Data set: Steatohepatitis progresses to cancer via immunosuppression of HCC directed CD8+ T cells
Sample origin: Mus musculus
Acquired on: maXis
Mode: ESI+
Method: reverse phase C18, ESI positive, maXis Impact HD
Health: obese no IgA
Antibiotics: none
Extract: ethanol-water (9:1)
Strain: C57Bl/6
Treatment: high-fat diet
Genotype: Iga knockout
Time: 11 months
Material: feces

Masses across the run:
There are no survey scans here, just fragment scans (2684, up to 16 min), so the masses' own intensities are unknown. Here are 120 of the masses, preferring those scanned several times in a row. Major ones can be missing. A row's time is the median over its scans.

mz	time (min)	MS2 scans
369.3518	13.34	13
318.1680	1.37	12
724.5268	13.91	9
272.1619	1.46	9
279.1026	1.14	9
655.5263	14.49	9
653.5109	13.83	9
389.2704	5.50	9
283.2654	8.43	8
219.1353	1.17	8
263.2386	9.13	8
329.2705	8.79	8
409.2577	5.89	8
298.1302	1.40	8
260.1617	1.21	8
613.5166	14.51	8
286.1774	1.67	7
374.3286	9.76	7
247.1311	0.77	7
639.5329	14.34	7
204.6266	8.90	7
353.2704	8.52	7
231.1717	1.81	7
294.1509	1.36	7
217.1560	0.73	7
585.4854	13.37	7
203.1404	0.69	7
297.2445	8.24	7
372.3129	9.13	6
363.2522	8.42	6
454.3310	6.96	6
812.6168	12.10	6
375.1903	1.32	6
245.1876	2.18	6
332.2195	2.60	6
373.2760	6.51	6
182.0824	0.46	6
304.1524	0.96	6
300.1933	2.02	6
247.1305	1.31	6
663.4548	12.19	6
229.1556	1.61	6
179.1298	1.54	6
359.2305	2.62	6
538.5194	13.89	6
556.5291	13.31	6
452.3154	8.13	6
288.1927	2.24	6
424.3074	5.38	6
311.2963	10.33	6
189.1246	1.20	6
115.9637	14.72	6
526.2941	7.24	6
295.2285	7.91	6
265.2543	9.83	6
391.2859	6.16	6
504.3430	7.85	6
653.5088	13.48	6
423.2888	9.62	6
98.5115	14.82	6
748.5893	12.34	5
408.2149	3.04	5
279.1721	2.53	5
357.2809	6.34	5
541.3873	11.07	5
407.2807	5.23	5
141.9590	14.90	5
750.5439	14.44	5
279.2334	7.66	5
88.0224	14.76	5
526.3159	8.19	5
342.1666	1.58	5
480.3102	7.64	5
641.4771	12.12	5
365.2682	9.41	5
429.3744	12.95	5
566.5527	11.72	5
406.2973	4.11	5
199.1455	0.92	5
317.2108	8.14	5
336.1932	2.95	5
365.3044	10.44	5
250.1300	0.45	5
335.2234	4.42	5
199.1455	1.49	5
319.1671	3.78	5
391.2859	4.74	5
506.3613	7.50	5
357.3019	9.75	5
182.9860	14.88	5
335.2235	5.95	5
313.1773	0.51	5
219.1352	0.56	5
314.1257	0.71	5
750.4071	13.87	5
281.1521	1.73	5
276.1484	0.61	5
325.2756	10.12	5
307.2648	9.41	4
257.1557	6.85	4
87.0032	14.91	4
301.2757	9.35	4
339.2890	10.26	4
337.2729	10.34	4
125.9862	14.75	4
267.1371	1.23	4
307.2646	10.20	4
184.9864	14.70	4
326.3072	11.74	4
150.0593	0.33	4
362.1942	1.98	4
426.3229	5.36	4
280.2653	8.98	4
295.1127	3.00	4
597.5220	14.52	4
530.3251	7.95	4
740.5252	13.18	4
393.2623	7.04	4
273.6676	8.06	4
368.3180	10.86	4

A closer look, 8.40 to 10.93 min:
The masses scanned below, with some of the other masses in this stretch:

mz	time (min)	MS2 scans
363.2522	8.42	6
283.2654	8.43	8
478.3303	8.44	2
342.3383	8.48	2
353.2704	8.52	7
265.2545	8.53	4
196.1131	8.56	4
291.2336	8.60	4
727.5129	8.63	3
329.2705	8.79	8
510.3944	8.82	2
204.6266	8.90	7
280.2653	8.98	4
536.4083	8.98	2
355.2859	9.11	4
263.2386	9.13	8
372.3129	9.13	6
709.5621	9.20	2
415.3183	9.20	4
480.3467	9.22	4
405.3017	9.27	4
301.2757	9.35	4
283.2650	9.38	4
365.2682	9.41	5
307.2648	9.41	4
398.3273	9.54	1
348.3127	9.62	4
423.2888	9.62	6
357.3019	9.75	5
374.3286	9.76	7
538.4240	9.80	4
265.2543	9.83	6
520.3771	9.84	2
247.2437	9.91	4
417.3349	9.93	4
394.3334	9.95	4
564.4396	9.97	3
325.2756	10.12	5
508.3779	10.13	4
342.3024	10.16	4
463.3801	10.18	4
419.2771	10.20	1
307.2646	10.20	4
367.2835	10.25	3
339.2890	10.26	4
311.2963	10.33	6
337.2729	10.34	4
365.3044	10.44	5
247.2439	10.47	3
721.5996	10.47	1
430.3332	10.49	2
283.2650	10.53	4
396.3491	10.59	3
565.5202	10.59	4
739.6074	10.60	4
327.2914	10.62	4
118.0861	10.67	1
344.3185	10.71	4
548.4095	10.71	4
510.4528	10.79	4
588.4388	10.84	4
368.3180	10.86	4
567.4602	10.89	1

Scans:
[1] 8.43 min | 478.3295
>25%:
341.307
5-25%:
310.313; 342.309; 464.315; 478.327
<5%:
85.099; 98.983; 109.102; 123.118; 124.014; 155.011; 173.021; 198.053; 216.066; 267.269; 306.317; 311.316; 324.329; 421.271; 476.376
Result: Tentative composition C24H49NO6P+.
Peak formulas, by exact mass: 341.307: C21H41O3+; 421.271: C21H42O6P+ (C3H7N lost); 464.315: C23H47NO6P+ (CH2 lost); 478.327: C24H49NO6P+ precursor
Ranked candidates for C24H50NO7P [M+H-H2O]+: CCCCCCCCCCCCCCCCCC(=O)OCC(O)COP(=O)(O)OCCNC 0.25; something else 0.75

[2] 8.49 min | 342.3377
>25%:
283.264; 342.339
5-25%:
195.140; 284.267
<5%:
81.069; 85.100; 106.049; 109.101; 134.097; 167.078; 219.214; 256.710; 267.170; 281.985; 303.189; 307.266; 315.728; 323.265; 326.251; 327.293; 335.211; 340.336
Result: Tentative composition C21H44NO2+.
Peak formulas, by exact mass: 283.264: C18H35O2+ (C3H9N lost); 342.339: C21H44NO2+ precursor

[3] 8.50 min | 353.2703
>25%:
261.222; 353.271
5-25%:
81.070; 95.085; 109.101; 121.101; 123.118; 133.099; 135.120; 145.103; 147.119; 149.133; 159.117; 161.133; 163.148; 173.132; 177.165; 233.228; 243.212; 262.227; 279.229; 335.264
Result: Tentative: MG 18:3 (C21H36O4, [M+H]+).
Peak formulas, by exact mass: 81.070: C6H9+; 95.085: C7H11+; 109.101: C8H13+; 121.101: C9H13+; 123.118: C9H15+; 149.133: C11H17+; 159.117: C12H15+; 161.133: C12H17+; 163.148: C12H19+; 173.132: C13H17+; 177.165: C13H21+; 243.212: C18H27+; 261.222: C18H29O+ (C3H8O3 lost); 353.271: C21H37O4+ precursor

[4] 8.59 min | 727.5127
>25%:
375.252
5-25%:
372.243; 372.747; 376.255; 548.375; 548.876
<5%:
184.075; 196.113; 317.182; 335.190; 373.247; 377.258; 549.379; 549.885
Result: Ion formula C42H72NaO8+; adduct and structure open.

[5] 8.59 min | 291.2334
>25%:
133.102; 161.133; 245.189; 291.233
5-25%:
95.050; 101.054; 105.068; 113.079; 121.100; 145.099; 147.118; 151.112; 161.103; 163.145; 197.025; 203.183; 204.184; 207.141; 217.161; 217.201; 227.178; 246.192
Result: Ion formula C19H31O2+; adduct and structure open.

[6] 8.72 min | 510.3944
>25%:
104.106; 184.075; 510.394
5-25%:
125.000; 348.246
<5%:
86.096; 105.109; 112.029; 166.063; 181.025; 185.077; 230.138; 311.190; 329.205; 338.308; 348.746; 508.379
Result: LPC O-18:0, C26H56NO6P, [M+H]+ (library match).
Peak formulas, by exact mass: 86.096: C5H12N+; 104.106: C5H14NO+; 125.000: C2H6O4P+; 166.063: C5H13NO3P+; 510.394: C26H57NO6P+ precursor

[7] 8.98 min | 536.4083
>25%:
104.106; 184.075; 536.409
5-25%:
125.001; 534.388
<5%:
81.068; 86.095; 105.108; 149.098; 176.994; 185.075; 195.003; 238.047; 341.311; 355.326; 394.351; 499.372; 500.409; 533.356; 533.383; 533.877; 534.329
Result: Tentatively the lipid LPC O-20:1 (C28H58NO6P, [M+H]+).

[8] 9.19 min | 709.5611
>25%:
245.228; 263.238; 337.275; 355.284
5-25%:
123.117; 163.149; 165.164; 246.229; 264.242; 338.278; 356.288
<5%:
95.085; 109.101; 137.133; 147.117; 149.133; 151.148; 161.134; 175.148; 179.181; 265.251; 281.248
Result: Ion formula C42H77O8+; adduct and structure open.
Peak formulas, by exact mass: 109.101: C8H13+; 123.117: C9H15+; 137.133: C10H17+; 147.117: C11H15+; 149.133: C11H17+; 163.149: C12H19+; 165.164: C12H21+; 175.148: C13H19+; 245.228: C18H29+; 263.238: C18H31O+; 337.275: C21H37O3+; 355.284: C21H39O4+

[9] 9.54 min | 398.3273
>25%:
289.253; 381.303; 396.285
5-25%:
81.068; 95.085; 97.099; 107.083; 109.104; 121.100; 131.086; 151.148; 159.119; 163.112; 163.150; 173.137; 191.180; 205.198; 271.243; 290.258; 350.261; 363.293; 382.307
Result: Tentative composition C23H44NO4+. This scan alone may not settle the call.
Peak formulas, by exact mass: 95.085: C7H11+; 131.086: C10H11+; 151.148: C11H19+; 163.112: C11H15O+; 191.180: C14H23+; 271.243: C20H31+; 289.253: C20H33O+

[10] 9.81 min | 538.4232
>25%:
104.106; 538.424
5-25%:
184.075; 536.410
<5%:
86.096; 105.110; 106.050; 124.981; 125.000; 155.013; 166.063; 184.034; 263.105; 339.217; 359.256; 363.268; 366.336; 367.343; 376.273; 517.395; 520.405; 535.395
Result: Tentatively the lipid LPC O-20:0 (C28H60NO6P, [M+H]+).
Peak formulas, by exact mass: 86.096: C5H12N+; 104.106: C5H14NO+; 125.000: C2H6O4P+; 166.063: C5H13NO3P+; 538.424: C28H61NO6P+ precursor

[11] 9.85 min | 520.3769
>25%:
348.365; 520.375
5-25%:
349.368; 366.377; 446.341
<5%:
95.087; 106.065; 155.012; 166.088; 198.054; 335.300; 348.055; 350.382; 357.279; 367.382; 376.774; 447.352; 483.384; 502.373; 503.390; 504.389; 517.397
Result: Tentative composition C27H55NO6P+.

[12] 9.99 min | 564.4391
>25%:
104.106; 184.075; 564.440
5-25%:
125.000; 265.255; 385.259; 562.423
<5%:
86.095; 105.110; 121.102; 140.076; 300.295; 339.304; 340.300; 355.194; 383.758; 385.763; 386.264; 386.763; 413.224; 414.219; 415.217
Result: C30H63NO6P+; most likely C30H62NO6P as [M+H]+. No structure assigned.
Peak formulas, by exact mass: 104.106: C5H14NO+; 125.000: C2H6O4P+; 564.440: C30H63NO6P+ precursor

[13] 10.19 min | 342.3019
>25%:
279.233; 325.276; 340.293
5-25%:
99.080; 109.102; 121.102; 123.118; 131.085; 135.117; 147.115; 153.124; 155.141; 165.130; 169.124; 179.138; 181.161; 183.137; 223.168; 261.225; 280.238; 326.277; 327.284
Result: Ion formula C20H40NO3+; adduct and structure open. This scan alone may not settle the call.

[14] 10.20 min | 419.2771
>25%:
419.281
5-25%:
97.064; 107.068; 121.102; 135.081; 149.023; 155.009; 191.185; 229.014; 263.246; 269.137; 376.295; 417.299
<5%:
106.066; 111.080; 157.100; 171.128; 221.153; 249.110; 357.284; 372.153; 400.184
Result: Fragments with one fitting formula: 157.100 C12H13+, 135.081 C9H11O+, 121.102 C9H13+, 106.066 C7H8N+. No formula scored well. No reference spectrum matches.

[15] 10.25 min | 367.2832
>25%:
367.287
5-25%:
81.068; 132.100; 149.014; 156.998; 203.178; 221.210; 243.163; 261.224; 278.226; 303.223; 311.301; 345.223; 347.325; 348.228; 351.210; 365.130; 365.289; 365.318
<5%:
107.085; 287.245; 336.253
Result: Fragments with one fitting formula: 107.085 C8H11+. No formula scored well. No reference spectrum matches.

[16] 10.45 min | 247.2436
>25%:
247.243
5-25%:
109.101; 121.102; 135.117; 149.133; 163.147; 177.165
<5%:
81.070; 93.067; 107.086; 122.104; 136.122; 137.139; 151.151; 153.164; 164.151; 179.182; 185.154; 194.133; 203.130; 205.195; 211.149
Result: Ion formula C18H31+; adduct and structure open.
Peak formulas, by exact mass: 81.070: C6H9+; 107.086: C8H11+; 109.101: C8H13+; 121.102: C9H13+; 135.117: C10H15+; 149.133: C11H17+ (C7H14 lost); 153.164: C11H21+ (C7H10 lost); 163.147: C12H19+ (C6H12 lost); 177.165: C13H21+ (C5H10 lost); 205.195: C15H25+ (C3H6 lost); 247.243: C18H31+ precursor

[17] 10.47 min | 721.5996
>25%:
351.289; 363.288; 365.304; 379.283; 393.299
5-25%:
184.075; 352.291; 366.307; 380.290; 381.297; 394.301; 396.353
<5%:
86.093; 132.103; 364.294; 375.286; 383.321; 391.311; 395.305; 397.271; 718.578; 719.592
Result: Tentative composition C44H81O7+. This scan alone may not settle the call.
Peak formulas, by exact mass: 351.289: C22H39O3+; 363.288: C23H39O3+; 365.304: C23H41O3+; 379.283: C23H39O4+; 393.299: C24H41O4+

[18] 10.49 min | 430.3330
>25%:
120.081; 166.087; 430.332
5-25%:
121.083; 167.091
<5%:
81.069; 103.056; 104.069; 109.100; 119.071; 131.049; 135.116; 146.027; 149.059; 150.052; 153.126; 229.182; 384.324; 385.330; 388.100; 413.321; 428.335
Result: C27H44NO3+; most likely C27H43NO3 as [M+H]+. No structure assigned.
Peak formulas, by exact mass: 120.081: C8H10N+; 166.087: C9H12NO2+; 430.332: C27H44NO3+ precursor

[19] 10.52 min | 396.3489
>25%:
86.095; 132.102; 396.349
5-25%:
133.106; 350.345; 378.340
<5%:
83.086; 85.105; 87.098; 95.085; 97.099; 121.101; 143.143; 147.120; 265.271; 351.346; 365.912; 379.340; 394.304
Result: Lipid FA 18:1 amide of leucine (C24H45NO3, [M+H]+), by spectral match.
Peak formulas, by exact mass: 132.102: C6H14NO2+; 396.349: C24H46NO3+ precursor

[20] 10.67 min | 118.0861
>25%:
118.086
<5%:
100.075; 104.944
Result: Ion formula C5H12NO2+; adduct and structure open.
Peak formulas, by exact mass: 100.075: C5H10NO+ (H2O lost); 118.086: C5H12NO2+ precursor

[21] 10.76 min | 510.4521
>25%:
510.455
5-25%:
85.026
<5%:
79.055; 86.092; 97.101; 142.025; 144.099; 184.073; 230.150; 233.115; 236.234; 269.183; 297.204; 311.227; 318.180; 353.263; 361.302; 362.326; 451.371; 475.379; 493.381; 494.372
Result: Tentative composition C31H60NO4+. This scan alone may not settle the call.

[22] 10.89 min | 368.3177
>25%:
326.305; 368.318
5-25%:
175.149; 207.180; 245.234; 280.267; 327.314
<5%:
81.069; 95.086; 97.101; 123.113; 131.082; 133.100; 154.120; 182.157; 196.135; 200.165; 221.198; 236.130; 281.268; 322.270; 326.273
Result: Tentative composition C22H42NO3+.
Peak formulas, by exact mass: 95.086: C7H11+; 97.101: C7H13+; 200.165: C11H22NO2+; 326.305: C20H40NO2+ (C2H2O lost); 368.318: C22H42NO3+ precursor

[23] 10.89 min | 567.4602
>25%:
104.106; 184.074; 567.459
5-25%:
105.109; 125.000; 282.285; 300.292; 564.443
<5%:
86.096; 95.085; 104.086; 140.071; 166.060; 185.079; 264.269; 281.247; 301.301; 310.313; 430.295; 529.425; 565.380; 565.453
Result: Tentatively the lipid LPC O-22:0 (C30H64NO6P, [M+H]+). What was isolated is the M+1 isotope of that ion.

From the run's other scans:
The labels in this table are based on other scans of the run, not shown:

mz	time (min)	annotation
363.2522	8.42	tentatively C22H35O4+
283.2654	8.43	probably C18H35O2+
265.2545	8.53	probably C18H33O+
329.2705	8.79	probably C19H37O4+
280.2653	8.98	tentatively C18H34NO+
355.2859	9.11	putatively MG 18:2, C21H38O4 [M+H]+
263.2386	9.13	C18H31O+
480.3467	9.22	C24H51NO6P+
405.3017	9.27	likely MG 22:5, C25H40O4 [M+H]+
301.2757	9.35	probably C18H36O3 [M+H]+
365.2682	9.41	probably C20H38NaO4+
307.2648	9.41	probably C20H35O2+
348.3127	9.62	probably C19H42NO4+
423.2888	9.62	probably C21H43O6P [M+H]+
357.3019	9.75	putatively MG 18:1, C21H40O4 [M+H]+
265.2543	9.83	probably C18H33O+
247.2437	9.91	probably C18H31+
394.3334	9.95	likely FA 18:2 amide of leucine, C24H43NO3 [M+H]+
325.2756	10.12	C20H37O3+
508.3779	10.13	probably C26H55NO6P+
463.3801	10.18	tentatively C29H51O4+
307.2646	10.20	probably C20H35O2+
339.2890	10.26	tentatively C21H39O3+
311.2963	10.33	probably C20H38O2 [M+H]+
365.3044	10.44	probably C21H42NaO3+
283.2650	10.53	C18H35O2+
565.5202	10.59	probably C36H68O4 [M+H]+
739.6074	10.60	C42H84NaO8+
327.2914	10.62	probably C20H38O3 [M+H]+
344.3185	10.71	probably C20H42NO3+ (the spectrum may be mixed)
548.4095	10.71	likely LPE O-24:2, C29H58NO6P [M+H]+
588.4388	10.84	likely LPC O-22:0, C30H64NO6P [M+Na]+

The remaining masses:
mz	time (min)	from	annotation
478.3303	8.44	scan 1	tentatively C24H49NO6P+
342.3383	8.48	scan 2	tentatively C21H44NO2+
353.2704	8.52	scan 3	tentatively MG 18:3 or an isomer, C21H36O4 [M+H]+
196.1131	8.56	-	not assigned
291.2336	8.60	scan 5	probably C19H31O2+
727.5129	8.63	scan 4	C42H72NaO8+
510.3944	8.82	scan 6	putatively LPC O-18:0, C26H56NO6P [M+H]+
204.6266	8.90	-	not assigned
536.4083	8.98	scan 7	tentatively LPC O-20:1, C28H58NO6P [M+H]+
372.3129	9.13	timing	probably [M+NH4]+ of the molecule that gives 355.2859 (putatively MG 18:2)
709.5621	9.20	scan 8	C42H77O8+
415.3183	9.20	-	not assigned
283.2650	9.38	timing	probably [M+H-H2O]+ of the molecule that gives 301.2757 (C18H36O3)
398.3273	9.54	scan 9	tentatively C23H44NO4+
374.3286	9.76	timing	probably [M+NH4]+ of the molecule that gives 357.3019 (putatively MG 18:1)
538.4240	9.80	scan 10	tentatively LPC O-20:0, C28H60NO6P [M+H]+
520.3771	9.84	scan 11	tentatively C27H55NO6P+
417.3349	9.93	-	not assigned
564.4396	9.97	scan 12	probably C30H62NO6P [M+H]+
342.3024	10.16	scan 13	probably C20H40NO3+
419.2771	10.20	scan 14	not assigned
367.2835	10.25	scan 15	not assigned
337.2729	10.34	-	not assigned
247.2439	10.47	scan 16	C18H31+
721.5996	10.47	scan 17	tentatively C44H81O7+
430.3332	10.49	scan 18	probably C27H43NO3 [M+H]+
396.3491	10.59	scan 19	putatively FA 18:1 amide of leucine, C24H45NO3 [M+H]+
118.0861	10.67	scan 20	C5H12NO2+
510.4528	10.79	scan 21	tentatively C31H60NO4+
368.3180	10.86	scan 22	tentatively C22H42NO3+
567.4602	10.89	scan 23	perhaps an isotope peak of C30H65NO6P+

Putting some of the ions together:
- At 9.11 min, 2 masses probably come from one molecule, putatively MG 18:2 (C21H38O4): 355.2859 [M+H]+ and 372.3129 [M+NH4]+.
- At 9.35 min, 2 masses probably come from one molecule, C18H36O3: 301.2757 [M+H]+ and 283.2650 [M+H-H2O]+.
- At 9.75 min, 2 masses probably come from one molecule, putatively MG 18:1 (C21H40O4): 357.3019 [M+H]+ and 374.3286 [M+NH4]+.